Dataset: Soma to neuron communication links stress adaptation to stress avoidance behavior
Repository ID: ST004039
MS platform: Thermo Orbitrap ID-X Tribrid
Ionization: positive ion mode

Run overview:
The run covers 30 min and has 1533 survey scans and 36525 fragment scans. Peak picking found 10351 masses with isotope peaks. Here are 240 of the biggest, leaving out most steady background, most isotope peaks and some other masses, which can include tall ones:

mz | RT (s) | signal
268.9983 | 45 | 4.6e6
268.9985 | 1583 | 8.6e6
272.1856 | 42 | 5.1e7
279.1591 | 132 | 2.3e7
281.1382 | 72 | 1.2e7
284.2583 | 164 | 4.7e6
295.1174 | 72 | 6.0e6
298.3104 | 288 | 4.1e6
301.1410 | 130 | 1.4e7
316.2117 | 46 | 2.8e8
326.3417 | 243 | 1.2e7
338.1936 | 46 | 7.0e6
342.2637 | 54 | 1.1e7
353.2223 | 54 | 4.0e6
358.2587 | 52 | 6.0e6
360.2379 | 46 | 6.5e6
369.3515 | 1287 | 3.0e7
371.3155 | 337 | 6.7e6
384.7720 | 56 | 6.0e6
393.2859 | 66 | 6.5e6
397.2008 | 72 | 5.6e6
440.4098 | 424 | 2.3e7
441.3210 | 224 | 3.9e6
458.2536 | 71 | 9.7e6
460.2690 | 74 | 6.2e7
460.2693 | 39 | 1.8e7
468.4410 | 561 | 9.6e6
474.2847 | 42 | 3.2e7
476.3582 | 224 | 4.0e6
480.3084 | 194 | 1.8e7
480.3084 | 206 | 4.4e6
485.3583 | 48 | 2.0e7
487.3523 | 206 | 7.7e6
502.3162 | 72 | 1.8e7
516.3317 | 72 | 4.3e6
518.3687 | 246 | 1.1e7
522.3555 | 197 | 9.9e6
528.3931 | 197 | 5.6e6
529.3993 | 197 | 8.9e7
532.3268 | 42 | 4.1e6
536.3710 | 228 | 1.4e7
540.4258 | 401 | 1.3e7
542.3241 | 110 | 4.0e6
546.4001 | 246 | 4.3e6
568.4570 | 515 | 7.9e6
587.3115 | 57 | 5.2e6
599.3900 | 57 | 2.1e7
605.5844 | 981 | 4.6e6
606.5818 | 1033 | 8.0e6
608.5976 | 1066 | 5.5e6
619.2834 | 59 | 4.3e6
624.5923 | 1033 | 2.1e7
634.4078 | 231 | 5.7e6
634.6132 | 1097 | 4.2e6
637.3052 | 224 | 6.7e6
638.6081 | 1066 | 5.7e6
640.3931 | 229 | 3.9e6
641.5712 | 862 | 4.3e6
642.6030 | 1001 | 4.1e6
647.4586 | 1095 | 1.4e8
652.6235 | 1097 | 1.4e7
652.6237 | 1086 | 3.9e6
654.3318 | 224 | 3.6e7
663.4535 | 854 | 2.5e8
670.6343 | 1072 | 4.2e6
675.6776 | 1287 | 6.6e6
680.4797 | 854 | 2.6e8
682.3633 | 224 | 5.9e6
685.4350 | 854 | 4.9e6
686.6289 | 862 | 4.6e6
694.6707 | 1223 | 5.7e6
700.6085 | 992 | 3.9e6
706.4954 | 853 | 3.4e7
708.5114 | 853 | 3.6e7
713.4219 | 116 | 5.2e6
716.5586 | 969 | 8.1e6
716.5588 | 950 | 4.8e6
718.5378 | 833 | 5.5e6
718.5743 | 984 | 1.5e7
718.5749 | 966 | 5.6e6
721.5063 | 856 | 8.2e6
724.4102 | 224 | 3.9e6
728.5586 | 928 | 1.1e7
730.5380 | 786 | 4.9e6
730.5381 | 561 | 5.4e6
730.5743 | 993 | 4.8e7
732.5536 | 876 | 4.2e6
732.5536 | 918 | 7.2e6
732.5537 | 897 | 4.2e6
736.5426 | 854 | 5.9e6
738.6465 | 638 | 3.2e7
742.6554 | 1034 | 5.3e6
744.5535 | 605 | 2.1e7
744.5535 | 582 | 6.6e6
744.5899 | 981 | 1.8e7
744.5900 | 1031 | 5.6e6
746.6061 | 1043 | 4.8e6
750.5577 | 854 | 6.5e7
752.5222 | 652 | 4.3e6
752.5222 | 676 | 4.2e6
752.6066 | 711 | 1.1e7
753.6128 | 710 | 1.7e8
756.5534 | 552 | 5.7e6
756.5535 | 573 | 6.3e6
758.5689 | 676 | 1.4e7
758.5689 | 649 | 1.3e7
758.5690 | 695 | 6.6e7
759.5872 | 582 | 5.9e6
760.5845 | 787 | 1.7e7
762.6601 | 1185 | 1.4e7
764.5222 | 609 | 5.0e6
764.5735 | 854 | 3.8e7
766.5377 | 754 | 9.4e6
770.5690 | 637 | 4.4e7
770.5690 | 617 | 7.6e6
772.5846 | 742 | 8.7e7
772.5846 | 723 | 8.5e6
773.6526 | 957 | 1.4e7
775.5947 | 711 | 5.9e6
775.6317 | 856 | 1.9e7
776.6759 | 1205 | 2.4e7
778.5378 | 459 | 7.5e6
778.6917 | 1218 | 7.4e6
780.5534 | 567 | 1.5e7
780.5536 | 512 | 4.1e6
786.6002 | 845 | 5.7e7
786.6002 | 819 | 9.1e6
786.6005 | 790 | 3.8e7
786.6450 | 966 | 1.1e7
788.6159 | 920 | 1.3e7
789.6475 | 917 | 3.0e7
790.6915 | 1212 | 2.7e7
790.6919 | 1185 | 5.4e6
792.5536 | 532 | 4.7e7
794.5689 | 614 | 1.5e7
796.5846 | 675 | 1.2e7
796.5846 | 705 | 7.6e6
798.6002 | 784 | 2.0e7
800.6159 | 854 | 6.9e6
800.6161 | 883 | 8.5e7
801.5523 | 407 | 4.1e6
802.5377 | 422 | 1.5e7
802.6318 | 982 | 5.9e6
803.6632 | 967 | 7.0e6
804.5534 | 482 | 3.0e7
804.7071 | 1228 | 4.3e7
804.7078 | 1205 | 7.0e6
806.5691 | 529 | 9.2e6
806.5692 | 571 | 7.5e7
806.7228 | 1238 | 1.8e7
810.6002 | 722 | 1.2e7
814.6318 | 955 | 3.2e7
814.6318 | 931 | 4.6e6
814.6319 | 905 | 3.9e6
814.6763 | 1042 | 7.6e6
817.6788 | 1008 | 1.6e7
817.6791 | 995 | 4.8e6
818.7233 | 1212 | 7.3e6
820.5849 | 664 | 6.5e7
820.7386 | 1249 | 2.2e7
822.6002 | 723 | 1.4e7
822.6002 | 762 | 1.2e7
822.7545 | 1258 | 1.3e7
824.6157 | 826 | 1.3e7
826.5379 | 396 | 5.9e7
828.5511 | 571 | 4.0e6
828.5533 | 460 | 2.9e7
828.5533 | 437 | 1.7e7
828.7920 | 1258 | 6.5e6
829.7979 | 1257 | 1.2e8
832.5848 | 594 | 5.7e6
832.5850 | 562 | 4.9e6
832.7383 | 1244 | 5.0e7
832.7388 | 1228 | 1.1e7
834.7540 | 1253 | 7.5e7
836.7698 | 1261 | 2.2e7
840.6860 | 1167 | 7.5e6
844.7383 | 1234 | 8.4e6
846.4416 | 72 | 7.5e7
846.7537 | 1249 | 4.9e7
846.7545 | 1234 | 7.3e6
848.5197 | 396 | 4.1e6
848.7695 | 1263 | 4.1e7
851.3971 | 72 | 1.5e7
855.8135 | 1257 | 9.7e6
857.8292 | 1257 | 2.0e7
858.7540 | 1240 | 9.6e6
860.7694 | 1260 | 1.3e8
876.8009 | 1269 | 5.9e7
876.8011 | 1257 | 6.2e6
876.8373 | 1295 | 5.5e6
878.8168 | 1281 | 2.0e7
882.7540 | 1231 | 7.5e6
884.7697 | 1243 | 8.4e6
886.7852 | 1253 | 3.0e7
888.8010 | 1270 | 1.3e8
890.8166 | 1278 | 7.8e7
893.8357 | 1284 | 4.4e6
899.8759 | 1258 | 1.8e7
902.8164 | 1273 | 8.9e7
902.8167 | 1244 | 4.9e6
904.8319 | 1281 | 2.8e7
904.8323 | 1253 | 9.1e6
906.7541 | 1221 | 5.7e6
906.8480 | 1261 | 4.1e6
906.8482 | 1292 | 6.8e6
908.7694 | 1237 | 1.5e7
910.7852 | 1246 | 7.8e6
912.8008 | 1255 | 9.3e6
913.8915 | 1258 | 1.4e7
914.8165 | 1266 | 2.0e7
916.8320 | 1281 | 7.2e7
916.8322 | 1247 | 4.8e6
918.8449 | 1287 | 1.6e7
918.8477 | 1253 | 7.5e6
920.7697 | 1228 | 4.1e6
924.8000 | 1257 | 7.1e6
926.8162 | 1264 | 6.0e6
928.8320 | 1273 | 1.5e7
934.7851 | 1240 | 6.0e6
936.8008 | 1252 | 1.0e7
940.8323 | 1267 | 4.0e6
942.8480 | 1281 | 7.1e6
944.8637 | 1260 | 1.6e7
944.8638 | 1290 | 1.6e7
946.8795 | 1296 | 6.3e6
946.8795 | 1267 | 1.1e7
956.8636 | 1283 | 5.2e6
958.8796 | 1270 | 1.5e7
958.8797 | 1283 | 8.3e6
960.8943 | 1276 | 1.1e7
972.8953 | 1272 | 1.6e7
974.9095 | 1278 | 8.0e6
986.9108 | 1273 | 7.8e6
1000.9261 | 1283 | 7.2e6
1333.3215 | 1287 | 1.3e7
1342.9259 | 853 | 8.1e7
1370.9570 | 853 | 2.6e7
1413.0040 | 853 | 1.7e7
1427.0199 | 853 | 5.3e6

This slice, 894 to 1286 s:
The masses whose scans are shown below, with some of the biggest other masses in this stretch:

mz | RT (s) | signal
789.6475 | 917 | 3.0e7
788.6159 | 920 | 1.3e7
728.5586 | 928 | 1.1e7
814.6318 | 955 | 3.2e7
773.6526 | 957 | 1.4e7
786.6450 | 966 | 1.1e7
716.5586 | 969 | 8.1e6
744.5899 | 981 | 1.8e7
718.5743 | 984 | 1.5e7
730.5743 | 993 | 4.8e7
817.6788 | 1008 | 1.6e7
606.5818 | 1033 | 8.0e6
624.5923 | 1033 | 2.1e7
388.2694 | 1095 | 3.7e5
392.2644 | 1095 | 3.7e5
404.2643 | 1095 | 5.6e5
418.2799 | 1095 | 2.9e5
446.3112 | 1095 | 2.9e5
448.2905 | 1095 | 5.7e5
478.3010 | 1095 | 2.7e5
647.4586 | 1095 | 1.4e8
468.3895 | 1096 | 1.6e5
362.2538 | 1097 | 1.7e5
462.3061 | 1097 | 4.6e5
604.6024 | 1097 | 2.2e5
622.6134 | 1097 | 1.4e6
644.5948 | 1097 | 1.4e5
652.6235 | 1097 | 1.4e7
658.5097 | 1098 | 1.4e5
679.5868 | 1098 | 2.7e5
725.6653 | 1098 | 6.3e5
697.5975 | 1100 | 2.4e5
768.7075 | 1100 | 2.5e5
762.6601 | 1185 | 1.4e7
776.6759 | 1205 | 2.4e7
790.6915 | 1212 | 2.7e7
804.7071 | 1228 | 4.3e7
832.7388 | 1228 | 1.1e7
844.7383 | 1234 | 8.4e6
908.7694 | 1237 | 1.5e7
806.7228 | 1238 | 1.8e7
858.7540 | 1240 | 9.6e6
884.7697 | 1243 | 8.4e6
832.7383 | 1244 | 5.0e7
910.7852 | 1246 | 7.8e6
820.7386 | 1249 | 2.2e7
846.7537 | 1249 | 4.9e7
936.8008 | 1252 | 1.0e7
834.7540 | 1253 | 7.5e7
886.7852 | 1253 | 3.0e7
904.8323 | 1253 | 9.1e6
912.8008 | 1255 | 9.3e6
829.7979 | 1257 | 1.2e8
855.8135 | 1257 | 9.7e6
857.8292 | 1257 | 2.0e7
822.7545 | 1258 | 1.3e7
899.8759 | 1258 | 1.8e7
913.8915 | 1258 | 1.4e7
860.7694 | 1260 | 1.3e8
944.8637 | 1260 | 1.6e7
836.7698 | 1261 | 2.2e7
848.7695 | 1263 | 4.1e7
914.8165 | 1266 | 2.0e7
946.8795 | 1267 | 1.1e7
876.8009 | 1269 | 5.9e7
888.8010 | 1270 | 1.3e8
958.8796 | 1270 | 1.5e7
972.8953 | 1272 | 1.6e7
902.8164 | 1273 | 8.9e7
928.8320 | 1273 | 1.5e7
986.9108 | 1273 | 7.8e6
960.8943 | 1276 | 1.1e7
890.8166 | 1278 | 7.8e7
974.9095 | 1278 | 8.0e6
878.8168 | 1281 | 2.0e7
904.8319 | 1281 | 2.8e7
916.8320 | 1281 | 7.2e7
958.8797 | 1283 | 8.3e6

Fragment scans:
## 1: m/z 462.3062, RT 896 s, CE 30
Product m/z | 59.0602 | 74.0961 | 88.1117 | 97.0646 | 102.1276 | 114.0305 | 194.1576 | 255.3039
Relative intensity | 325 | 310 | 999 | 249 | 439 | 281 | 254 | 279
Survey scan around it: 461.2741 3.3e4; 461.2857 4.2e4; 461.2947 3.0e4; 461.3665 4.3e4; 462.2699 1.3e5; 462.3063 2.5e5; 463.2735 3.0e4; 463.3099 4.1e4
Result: Low-mass fragments fit 102.1276 C6H16N+, 97.0646 C6H9O+, 88.1117 C5H14N+, 74.0961 C4H12N+, 59.0602 C2H7N2+.

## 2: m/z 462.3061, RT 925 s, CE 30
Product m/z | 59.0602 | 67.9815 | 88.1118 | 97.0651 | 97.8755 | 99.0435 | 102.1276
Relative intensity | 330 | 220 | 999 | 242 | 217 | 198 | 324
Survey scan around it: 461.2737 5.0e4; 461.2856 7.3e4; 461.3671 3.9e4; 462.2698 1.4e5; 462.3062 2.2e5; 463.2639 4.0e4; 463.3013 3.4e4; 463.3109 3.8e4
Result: Low-mass fragments fit 102.1276 C6H16N+, 99.0435 C5H7O2+, 97.0651 C6H9O+, 88.1118 C5H14N+, 59.0602 C2H7N2+. The spectrum may be mixed.

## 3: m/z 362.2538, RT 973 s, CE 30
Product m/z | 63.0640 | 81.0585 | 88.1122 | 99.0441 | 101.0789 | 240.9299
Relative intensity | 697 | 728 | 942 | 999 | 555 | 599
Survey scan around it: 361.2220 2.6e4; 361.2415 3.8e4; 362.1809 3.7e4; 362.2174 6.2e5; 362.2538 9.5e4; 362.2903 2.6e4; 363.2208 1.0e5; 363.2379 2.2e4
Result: Tentative composition C18H36NO6+. Another ion of the same compound would help confirm this. The spectrum may be mixed.

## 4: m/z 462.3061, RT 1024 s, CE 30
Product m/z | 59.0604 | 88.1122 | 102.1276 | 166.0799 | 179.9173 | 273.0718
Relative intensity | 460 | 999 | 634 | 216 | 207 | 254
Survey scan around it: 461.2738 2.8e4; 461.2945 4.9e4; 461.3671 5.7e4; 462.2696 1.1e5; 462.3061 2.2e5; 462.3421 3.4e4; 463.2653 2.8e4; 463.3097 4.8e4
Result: Low-mass fragments fit 102.1276 C6H16N+, 88.1122 C5H14N+, 59.0604 C2H7N2+.

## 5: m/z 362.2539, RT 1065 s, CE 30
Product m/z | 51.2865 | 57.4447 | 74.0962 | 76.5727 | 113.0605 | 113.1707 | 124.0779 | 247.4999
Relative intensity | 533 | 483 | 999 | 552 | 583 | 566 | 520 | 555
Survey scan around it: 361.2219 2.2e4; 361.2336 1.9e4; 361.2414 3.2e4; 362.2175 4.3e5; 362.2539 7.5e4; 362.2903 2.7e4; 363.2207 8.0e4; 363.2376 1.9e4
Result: Tentative composition C18H36NO6+. This scan alone may not settle the call. Much of the strong signal is not assigned to this ion. The spectrum may be mixed.

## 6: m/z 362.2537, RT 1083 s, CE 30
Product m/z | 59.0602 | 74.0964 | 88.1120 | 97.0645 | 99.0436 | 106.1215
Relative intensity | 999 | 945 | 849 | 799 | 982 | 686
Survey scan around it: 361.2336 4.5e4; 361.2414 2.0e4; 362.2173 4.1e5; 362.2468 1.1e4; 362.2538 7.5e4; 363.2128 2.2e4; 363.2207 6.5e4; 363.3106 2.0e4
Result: Tentative composition C18H36NO6+. This scan alone may not settle the call. The spectrum may be mixed.
Annotated peaks: 74.0964: C4H12N+ | 88.1120: C5H14N+ | 97.0645: C6H9O+ | 99.0436: C5H7O2+

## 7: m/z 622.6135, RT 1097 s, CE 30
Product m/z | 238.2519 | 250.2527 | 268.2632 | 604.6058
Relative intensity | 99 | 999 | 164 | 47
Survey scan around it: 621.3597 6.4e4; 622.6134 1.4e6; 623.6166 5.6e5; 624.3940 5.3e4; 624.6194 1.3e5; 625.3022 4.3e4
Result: Likely formula C40H79NO3 ([M+H]+, ion C40H80NO3+).
Annotated peaks: 238.2519: C16H32N+ | 250.2527: C17H32N+ | 268.2632: C17H34NO+

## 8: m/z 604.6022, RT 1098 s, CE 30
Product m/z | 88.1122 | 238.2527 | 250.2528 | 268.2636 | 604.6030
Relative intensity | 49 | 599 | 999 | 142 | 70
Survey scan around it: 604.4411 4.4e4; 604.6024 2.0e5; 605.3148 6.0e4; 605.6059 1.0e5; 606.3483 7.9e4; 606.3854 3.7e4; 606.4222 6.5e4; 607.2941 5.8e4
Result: Appears at about the same time as scan 7, and the two masses fit one molecule, C40H79NO3, as [M+H]+ there and [M+H-H2O]+ here. That would make the ion C40H78NO2+.
Annotated peaks: 88.1122: C5H14N+ | 238.2527: C16H32N+ | 250.2528: C17H32N+ | 268.2636: C17H34NO+ | 604.6030: C40H78NO2+ (precursor)

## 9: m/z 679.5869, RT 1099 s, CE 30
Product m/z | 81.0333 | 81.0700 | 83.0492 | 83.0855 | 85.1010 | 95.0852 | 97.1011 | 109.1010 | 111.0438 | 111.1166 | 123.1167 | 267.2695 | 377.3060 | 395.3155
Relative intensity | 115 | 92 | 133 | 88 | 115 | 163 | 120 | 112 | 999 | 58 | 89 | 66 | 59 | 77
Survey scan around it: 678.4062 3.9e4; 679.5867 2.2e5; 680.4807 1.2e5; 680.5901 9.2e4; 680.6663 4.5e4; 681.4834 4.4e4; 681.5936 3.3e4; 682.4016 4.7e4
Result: Tentative composition C42H79O6+.
Annotated peaks: 81.0333: C5H5O+ | 81.0700: C6H9+ | 83.0492: C5H7O+ | 83.0855: C6H11+ | 85.1010: C6H13+ | 95.0852: C7H11+ | 97.1011: C7H13+ | 109.1010: C8H13+ | 111.0438: C6H7O2+ | 111.1166: C8H15+ | 123.1167: C9H15+ | 395.3155: C24H43O4+
Candidates, with the chance of each: CCCCCCCCCCCCCCCCCC(=O)OC1COC2C(OC(=O)CCCCCCCCCCCCCCCCC)COC12 as [M+H]+: 18% | CCCCCCCCCCCCCCCCCC(=O)OCC1OCC(O)C(OC(=O)CCCCCCCCCCCCCCCCC)C1O as [M+H-H2O]+: 7% | CCCCCCCCCCCCCCCCCC(=O)OC(CO)C1OCC(O)C1OC(=O)CCCCCCCCCCCCCCCCC as [M+H-H2O]+: 5% | CC(C)CCCCCCCCCCCCCCC(=O)OC(CO)C1OCC(O)C1OC(=O)CCCCCCCCCCCCCCC(C)C as [M+H-H2O]+: 4% | other: 66%

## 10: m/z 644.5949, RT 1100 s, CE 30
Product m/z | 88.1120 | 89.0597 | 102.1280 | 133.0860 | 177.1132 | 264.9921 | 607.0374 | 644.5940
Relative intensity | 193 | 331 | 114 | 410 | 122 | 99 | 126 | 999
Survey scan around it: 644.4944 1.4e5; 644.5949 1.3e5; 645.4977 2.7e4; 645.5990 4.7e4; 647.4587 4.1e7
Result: Elutes with scan 7, and together they fit one molecule, C40H79NO3, as [M+H]+ there and [M+Na]+ here. Likely the lipid Cer 40:1;O2 (C40H79NO3, [M+Na]+). The spectrum may be mixed.
Annotated peaks: 88.1120: C5H14N+ | 102.1280: C6H16N+ | 644.5940: C40H79NNaO3+ (precursor)

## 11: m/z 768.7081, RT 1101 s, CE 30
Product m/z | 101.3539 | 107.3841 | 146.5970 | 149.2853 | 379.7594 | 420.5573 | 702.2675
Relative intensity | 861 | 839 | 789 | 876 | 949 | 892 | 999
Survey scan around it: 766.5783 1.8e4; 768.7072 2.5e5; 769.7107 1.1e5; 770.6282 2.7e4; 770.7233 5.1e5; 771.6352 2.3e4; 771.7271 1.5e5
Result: Tentative composition C47H94NO6+. This scan alone may not settle the call. Much of the strong signal is not assigned to this ion.

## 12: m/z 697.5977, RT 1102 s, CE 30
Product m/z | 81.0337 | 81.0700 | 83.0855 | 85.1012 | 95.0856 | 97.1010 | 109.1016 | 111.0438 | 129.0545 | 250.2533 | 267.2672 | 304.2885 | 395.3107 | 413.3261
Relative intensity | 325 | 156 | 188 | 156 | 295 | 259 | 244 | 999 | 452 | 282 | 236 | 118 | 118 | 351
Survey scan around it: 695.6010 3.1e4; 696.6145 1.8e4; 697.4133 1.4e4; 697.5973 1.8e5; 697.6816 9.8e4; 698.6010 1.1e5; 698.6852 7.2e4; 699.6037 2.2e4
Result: Likely formula C42H80O7 ([M+H]+, ion C42H81O7+).
Annotated peaks: 81.0337: C5H5O+ | 81.0700: C6H9+ | 83.0855: C6H11+ | 85.1012: C6H13+ | 95.0856: C7H11+ | 97.1010: C7H13+ | 109.1016: C8H13+ | 111.0438: C6H7O2+ | 129.0545: C6H9O3+ | 267.2672: C18H35O+ | 413.3261: C24H45O5+
Candidates for C42H80O7 [M+H]+, with the chance of each: CCCCCCCCCCCCCCCCCC(=O)OC(CO)C1OCC(O)C1OC(=O)CCCCCCCCCCCCCCCCC: 11% | CC(C)CCCCCCCCCCCCCCC(=O)OCC(OC(=O)CCCCCCCCCCCCCCC(C)C)C1OCC(O)C1O: 10% | CCCCCCCCCCCCCCCCCC(=O)OCC(OC(=O)CCCCCCCCCCCCCCCCC)C1OCC(O)C1O: 9% | CCCCCCCCCCCCCCCCCC(=O)OCC1OCC(O)C(OC(=O)CCCCCCCCCCCCCCCCC)C1O: 5% | other: 65%

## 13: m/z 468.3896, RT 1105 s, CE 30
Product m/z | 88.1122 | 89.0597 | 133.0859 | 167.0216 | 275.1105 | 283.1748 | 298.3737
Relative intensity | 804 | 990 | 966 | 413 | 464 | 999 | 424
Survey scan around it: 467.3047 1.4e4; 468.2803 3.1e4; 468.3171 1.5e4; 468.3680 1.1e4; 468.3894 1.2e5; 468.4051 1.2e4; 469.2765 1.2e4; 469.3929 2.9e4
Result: Tentative composition C24H54NO7+.
Annotated peaks: 283.1748: C12H27O7+ (loss of C12H27N)

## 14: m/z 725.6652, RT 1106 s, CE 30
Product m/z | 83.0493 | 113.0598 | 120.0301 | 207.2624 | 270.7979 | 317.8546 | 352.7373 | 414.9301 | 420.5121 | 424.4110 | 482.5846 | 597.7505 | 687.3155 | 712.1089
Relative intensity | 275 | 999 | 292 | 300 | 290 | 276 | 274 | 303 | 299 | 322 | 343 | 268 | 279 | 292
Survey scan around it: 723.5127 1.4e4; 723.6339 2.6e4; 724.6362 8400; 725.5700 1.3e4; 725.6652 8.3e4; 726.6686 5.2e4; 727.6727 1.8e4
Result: Low-mass fragments fit 113.0598 C6H9O2+, 83.0493 C5H7O+.

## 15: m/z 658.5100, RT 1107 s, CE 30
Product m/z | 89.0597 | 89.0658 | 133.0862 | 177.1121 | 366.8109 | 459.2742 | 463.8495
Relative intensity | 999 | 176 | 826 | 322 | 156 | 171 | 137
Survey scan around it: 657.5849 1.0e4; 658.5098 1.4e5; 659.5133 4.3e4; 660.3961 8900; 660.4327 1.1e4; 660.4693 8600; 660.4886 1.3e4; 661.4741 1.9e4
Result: Likely formula C33H68O11 ([M+NH4]+, ion C33H72NO11+).
Annotated peaks: 89.0597: C4H9O2+ | 133.0862: C6H13O3+ | 177.1121: C8H17O4+
Candidates for C33H68O11 [M+NH4]+, with the chance of each: C13-Alcohol-10-ethoxylate, CCCCCCCCCCCCCOCCOCCOCCOCCOCCOCCOCCOCCOCCOCCO: 23% | CCCCCCCCCCCC(C)OCCOCCOCCOCCOCCOCCOCCOCCOCCOCCO: 20% | CC(C)CCCCCCCCCCOCCOCCOCCOCCOCCOCCOCCOCCOCCOCCO: 5% | other: 52%

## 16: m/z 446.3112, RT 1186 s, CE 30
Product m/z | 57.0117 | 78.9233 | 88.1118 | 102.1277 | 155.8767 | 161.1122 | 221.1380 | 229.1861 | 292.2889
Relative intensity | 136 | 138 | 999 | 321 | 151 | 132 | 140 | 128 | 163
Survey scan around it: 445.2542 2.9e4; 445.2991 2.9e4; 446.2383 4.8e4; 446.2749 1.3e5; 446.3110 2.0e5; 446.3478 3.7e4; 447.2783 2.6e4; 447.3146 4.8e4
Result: Low-mass fragments fit 102.1277 C6H16N+, 88.1118 C5H14N+. Ranked ion formulas (unconfirmed): C23H44NO7+ 0.46. The spectrum may be mixed.

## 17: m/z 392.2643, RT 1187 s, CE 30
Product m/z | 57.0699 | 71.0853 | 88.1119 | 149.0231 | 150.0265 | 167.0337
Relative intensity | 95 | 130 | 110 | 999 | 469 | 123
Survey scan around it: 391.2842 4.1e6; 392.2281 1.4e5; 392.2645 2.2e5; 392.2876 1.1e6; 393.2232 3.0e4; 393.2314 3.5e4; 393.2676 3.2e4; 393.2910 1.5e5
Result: Tentative composition C19H38NO7+. Another ion of the same compound would help confirm this. The spectrum may be mixed.
Annotated peaks: 57.0699: C4H9+ | 71.0853: C5H11+ | 88.1119: C5H14N+ | 149.0231: C8H5O3+ | 167.0337: C8H7O4+

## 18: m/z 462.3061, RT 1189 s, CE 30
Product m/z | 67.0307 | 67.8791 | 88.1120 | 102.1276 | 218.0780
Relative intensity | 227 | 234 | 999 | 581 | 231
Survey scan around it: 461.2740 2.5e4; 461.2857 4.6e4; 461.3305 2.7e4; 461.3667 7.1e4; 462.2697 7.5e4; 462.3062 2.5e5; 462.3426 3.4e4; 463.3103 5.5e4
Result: Low-mass fragments fit 102.1276 C6H16N+, 88.1120 C5H14N+. Ranked ion formulas (unconfirmed): C23H44NO8+ 0.62.

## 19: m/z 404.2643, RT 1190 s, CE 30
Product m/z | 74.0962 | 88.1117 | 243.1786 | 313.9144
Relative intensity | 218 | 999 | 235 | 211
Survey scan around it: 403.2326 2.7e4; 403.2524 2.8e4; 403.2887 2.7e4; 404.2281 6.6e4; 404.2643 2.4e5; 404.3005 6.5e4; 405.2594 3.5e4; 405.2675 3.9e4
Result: Tentative composition C20H38NO7+. This scan alone may not settle the call.
Annotated peaks: 74.0962: C4H12N+ | 88.1117: C5H14N+

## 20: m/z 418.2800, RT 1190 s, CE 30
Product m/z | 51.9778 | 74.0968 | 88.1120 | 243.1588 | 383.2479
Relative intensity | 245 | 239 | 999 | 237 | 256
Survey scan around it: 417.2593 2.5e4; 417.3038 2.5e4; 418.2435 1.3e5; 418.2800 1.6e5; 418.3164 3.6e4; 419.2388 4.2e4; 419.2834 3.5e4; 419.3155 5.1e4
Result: Tentative composition C21H40NO7+. This scan alone may not settle the call. The spectrum may be mixed.
Annotated peaks: 74.0968: C4H12N+ | 88.1120: C5H14N+ | 243.1588: C13H23O4+ (loss of C8H17NO3)

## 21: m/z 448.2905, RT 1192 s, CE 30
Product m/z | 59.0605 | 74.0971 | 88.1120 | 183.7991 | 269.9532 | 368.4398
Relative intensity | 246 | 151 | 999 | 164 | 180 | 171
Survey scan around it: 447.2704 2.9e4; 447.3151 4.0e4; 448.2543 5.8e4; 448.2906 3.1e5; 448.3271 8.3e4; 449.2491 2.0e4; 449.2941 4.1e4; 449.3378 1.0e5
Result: Low-mass fragments fit 88.1120 C5H14N+, 59.0605 C2H7N2+.

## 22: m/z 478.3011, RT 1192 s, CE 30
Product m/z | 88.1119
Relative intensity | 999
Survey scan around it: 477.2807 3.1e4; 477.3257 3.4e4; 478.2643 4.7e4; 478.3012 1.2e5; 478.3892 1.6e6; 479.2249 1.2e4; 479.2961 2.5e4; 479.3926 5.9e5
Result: Low-mass fragments fit 88.1119 C5H14N+. Ranked ion formulas (unconfirmed): C23H44NO9+ 0.84. The spectrum may be mixed.

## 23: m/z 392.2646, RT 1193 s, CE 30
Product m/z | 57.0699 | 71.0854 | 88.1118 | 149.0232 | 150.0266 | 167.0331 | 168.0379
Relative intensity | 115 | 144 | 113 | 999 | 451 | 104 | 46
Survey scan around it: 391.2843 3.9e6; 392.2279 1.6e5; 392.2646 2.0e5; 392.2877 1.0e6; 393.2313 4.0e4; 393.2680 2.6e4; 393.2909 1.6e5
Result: Tentative composition C19H38NO7+. Another ion of the same compound would help confirm this. The spectrum may be mixed.
Annotated peaks: 57.0699: C4H9+ | 71.0854: C5H11+ | 88.1118: C5H14N+ | 149.0232: C8H5O3+ | 167.0331: C8H7O4+

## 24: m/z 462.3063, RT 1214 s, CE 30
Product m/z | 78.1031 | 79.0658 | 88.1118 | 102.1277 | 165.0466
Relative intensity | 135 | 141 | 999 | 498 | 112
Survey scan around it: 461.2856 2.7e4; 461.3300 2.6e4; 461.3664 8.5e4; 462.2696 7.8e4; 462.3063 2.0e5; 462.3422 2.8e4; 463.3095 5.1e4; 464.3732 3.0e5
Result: Low-mass fragments fit 102.1277 C6H16N+, 88.1118 C5H14N+. Ranked ion formulas (unconfirmed): C23H44NO8+ 0.48.

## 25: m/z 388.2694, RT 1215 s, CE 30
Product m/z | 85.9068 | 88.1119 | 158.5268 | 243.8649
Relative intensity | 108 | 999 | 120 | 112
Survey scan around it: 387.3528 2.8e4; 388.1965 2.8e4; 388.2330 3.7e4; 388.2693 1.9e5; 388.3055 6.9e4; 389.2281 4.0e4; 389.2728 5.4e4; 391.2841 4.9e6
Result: Tentative composition C20H38NO6+. This scan alone may not settle the call.
Annotated peaks: 88.1119: C5H14N+

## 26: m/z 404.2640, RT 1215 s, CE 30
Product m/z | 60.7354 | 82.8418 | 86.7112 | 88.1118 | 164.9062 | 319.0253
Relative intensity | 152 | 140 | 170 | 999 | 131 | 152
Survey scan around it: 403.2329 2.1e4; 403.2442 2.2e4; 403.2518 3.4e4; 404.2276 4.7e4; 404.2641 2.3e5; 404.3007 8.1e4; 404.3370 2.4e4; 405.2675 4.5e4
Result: Tentative composition C20H38NO7+. This scan alone may not settle the call.
Annotated peaks: 88.1118: C5H14N+

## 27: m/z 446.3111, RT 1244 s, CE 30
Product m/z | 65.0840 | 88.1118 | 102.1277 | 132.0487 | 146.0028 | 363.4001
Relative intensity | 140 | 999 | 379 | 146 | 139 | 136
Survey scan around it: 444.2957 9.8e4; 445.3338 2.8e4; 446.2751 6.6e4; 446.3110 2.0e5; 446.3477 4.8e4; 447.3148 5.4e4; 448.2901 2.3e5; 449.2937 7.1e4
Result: Low-mass fragments fit 102.1277 C6H16N+, 88.1118 C5H14N+. Ranked ion formulas (unconfirmed): C23H44NO7+ 0.43.

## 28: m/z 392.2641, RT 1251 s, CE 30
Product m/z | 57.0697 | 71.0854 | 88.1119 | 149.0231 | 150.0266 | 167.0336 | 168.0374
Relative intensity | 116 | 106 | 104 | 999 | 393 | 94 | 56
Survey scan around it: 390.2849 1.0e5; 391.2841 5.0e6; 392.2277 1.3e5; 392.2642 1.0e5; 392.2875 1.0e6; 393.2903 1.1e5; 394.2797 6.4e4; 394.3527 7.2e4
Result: Tentative composition C19H38NO7+. Another ion of the same compound would help confirm this. The spectrum may be mixed.
Annotated peaks: 57.0697: C4H9+ | 71.0854: C5H11+ | 88.1119: C5H14N+ | 149.0231: C8H5O3+ | 167.0336: C8H7O4+

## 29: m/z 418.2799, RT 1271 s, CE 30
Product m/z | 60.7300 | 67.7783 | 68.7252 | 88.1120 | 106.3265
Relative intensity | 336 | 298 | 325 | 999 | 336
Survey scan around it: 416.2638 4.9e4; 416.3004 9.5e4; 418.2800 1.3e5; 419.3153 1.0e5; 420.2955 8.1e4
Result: Tentative composition C21H40NO7+. Another ion of the same compound would help confirm this. Much of the strong signal is not assigned to this ion.

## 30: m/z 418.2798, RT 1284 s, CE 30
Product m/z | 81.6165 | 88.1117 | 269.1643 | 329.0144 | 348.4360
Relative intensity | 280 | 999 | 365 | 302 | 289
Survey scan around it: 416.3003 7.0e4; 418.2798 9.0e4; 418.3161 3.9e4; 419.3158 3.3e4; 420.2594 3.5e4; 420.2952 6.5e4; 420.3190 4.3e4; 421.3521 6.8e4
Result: Tentative composition C21H40NO7+. Another ion of the same compound would help confirm this.

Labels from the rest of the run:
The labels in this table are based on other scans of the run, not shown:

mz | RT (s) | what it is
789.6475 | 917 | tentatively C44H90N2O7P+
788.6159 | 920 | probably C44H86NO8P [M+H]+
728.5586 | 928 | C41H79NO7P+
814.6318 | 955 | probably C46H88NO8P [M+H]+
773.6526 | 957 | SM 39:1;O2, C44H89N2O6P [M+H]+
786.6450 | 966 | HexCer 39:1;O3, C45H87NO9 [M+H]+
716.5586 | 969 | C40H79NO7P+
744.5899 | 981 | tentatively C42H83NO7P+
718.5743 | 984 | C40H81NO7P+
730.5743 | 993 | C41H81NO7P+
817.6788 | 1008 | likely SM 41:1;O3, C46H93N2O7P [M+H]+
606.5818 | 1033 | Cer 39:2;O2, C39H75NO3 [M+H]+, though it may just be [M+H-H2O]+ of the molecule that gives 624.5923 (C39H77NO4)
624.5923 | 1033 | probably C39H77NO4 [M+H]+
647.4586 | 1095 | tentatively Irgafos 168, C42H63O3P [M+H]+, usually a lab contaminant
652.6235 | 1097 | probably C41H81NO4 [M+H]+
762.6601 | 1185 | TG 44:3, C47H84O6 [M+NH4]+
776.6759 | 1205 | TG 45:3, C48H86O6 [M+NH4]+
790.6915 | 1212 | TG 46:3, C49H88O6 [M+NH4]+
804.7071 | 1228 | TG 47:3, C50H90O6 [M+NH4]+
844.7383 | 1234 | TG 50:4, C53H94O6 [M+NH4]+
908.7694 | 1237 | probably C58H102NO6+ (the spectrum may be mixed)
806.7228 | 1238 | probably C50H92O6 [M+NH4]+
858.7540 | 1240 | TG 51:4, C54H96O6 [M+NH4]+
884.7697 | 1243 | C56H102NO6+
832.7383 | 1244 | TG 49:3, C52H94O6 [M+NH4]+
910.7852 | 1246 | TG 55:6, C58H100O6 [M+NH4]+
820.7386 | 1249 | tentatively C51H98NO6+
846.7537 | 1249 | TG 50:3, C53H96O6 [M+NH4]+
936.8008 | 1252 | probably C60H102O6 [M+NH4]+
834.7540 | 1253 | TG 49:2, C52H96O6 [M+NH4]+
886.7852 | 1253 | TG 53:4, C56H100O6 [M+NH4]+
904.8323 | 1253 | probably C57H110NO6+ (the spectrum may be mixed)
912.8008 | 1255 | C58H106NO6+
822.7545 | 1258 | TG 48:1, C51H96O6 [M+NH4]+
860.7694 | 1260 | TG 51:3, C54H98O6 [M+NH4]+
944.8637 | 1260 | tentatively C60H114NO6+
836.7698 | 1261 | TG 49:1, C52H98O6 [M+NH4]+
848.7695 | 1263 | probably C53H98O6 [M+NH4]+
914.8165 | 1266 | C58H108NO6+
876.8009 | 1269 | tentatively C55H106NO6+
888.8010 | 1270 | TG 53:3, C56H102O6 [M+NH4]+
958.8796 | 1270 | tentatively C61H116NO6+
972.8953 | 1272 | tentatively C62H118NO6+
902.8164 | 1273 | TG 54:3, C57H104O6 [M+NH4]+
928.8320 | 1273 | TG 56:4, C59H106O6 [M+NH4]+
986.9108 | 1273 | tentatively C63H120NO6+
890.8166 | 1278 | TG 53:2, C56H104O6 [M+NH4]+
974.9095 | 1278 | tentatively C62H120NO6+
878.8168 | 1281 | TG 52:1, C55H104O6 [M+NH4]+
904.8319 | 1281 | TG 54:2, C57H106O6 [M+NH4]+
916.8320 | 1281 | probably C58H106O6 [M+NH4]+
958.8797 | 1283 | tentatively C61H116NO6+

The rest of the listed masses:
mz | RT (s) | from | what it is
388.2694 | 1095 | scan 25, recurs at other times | tentatively C20H38NO6+ (perhaps background, or a peak's tail)
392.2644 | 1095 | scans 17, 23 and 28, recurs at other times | tentatively C19H38NO7+ (the spectrum may be mixed) (perhaps background, or a peak's tail)
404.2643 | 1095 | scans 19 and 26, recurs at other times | tentatively C20H38NO7+ (perhaps background, or a peak's tail)
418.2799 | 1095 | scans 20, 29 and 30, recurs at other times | tentatively C21H40NO7+ (the spectrum may be mixed) (perhaps background, or a peak's tail)
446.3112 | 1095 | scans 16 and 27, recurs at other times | unknown (perhaps background, or a peak's tail)
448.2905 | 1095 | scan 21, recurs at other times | unknown (perhaps background, or a peak's tail)
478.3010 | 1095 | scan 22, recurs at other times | unknown (perhaps background, or a peak's tail)
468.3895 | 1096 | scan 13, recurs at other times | tentatively C24H54NO7+ (perhaps background, or a peak's tail)
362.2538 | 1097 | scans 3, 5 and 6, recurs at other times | tentatively C18H36NO6+ (the spectrum may be mixed) (perhaps background, or a peak's tail)
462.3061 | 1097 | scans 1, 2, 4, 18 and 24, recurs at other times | unknown (perhaps background, or a peak's tail)
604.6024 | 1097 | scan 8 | C40H78NO2+
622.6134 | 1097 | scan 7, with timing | probably [M+H]+ of the molecule that gives 644.5948 (likely Cer 40:1;O2)
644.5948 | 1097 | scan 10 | likely Cer 40:1;O2, C40H79NO3 [M+Na]+ (the spectrum may be mixed)
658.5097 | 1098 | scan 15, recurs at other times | probably C33H68O11 [M+NH4]+ (perhaps background, or a peak's tail)
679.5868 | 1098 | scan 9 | tentatively C42H79O6+
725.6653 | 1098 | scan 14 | unknown
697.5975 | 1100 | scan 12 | probably C42H80O7 [M+H]+
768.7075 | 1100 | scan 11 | tentatively C47H94NO6+ (the spectrum may be mixed)
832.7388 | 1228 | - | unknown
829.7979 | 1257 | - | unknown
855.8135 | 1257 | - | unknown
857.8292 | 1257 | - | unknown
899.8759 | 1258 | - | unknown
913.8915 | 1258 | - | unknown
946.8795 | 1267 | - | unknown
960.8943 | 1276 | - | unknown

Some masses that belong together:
- At 1097 s, 2 masses probably come from one molecule, likely Cer 40:1;O2 (C40H79NO3): 644.5948 [M+Na]+ and 622.6134 [M+H]+.